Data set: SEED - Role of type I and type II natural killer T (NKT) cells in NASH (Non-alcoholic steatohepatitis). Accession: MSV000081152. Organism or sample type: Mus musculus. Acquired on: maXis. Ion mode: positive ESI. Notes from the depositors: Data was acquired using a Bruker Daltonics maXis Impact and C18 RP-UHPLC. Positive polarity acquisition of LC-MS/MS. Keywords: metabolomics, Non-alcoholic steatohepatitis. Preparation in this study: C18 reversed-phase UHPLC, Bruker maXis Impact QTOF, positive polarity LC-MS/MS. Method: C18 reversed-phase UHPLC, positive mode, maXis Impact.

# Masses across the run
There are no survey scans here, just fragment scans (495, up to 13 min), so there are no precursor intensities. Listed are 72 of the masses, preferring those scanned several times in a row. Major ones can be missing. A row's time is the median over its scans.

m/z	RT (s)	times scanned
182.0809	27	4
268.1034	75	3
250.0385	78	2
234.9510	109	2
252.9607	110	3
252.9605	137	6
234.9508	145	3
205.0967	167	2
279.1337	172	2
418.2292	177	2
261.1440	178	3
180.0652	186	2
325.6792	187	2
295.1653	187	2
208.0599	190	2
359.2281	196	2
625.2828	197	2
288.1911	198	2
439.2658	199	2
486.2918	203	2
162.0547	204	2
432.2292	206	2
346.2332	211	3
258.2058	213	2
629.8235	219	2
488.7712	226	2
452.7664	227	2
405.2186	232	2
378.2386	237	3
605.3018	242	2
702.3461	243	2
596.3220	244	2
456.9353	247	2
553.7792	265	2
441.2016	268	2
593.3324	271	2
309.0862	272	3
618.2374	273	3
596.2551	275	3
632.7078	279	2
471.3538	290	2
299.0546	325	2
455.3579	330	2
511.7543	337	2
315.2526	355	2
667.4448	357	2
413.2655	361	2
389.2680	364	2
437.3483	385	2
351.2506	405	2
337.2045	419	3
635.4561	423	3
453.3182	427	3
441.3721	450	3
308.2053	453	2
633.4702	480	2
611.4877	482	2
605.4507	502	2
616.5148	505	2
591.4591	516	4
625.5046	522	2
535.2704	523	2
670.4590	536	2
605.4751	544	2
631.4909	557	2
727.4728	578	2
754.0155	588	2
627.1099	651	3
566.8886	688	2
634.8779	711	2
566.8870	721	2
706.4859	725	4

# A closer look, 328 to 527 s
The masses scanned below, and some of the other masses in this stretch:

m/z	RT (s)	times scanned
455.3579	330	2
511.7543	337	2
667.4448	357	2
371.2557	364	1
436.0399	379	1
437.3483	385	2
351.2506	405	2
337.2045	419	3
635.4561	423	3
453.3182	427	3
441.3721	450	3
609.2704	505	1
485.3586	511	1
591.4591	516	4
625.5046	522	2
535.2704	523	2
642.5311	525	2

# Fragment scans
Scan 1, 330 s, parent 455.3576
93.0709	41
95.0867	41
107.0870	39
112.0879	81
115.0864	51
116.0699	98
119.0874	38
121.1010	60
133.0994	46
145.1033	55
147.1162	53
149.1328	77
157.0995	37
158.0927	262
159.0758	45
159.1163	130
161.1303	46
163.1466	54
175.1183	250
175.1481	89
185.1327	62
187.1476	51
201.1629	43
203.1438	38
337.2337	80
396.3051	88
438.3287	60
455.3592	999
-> C24H47N4O4+; most likely C24H46N4O4 as [M+H]+. No structure assigned. This scan alone may not settle the call. (p = 0.78).
Annotated peaks:
115.0864 C5H11N2O+
116.0699 C5H10NO2+
121.1010 C9H13+
147.1162 C11H15+
149.1328 C11H17+
158.0927 C6H12N3O2+
159.0758 C6H11N2O3+
159.1163 C12H15+
175.1183 C6H15N4O2+
175.1481 C13H19+
185.1327 C14H17+
187.1476 C14H19+
201.1629 C15H21+
203.1438 C14H19O+
455.3592 precursor

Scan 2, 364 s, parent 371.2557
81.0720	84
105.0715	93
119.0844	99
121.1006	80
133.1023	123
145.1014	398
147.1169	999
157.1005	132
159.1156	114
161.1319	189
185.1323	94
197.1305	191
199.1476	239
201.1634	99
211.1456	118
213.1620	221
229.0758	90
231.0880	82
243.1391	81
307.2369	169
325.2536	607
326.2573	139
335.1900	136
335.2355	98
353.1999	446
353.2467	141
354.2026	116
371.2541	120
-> The ion is C24H35O3+.

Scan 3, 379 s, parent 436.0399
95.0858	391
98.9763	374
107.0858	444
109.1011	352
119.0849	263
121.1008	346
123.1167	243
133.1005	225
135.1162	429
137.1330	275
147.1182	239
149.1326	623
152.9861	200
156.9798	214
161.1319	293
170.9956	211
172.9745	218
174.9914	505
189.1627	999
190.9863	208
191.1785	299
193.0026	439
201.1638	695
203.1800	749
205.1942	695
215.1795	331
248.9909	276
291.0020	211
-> Fragments with one fitting formula: 161.1319 C12H17+, 149.1326 C11H17+, 135.1162 C10H15+, 133.1005 C10H13+, 123.1167 C9H15+, 121.1008 C9H13+, 119.0849 C9H11+, 109.1011 C8H13+, 107.0858 C8H11+, 95.0858 C7H11+. No confident formula. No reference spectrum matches.

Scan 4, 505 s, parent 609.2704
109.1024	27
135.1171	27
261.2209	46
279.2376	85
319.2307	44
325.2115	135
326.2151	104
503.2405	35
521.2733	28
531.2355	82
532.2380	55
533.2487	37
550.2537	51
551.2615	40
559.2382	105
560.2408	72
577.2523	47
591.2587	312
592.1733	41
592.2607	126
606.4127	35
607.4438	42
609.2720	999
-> Ion formula probably C35H37N4O6+.

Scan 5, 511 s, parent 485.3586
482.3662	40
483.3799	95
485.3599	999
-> Ion formula probably C29H50NaO4+. Another ion of the same compound would help confirm this.

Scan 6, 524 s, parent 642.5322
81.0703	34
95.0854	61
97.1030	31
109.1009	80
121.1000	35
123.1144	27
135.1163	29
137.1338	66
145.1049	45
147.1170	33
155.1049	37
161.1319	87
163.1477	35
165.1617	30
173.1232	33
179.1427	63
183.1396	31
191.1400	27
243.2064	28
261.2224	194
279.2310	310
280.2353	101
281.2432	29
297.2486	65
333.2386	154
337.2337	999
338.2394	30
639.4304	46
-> Fragments with one fitting formula: 161.1319 C12H17+, 109.1009 C8H13+, 95.0854 C7H11+. No confident formula. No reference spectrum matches.

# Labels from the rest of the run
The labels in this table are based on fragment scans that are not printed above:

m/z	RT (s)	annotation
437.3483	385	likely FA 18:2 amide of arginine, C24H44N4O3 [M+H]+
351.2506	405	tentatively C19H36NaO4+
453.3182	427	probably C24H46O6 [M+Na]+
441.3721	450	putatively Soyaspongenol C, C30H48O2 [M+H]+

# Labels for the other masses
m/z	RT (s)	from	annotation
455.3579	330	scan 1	probably C24H46N4O4 [M+H]+
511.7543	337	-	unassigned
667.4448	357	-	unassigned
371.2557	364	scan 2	probably C24H35O3+
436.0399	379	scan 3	unassigned
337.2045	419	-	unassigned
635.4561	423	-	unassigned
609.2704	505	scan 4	tentatively C35H37N4O6+
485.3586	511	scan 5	tentatively C29H50NaO4+
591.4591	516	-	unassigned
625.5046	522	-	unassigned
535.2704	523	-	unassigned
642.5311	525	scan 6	unassigned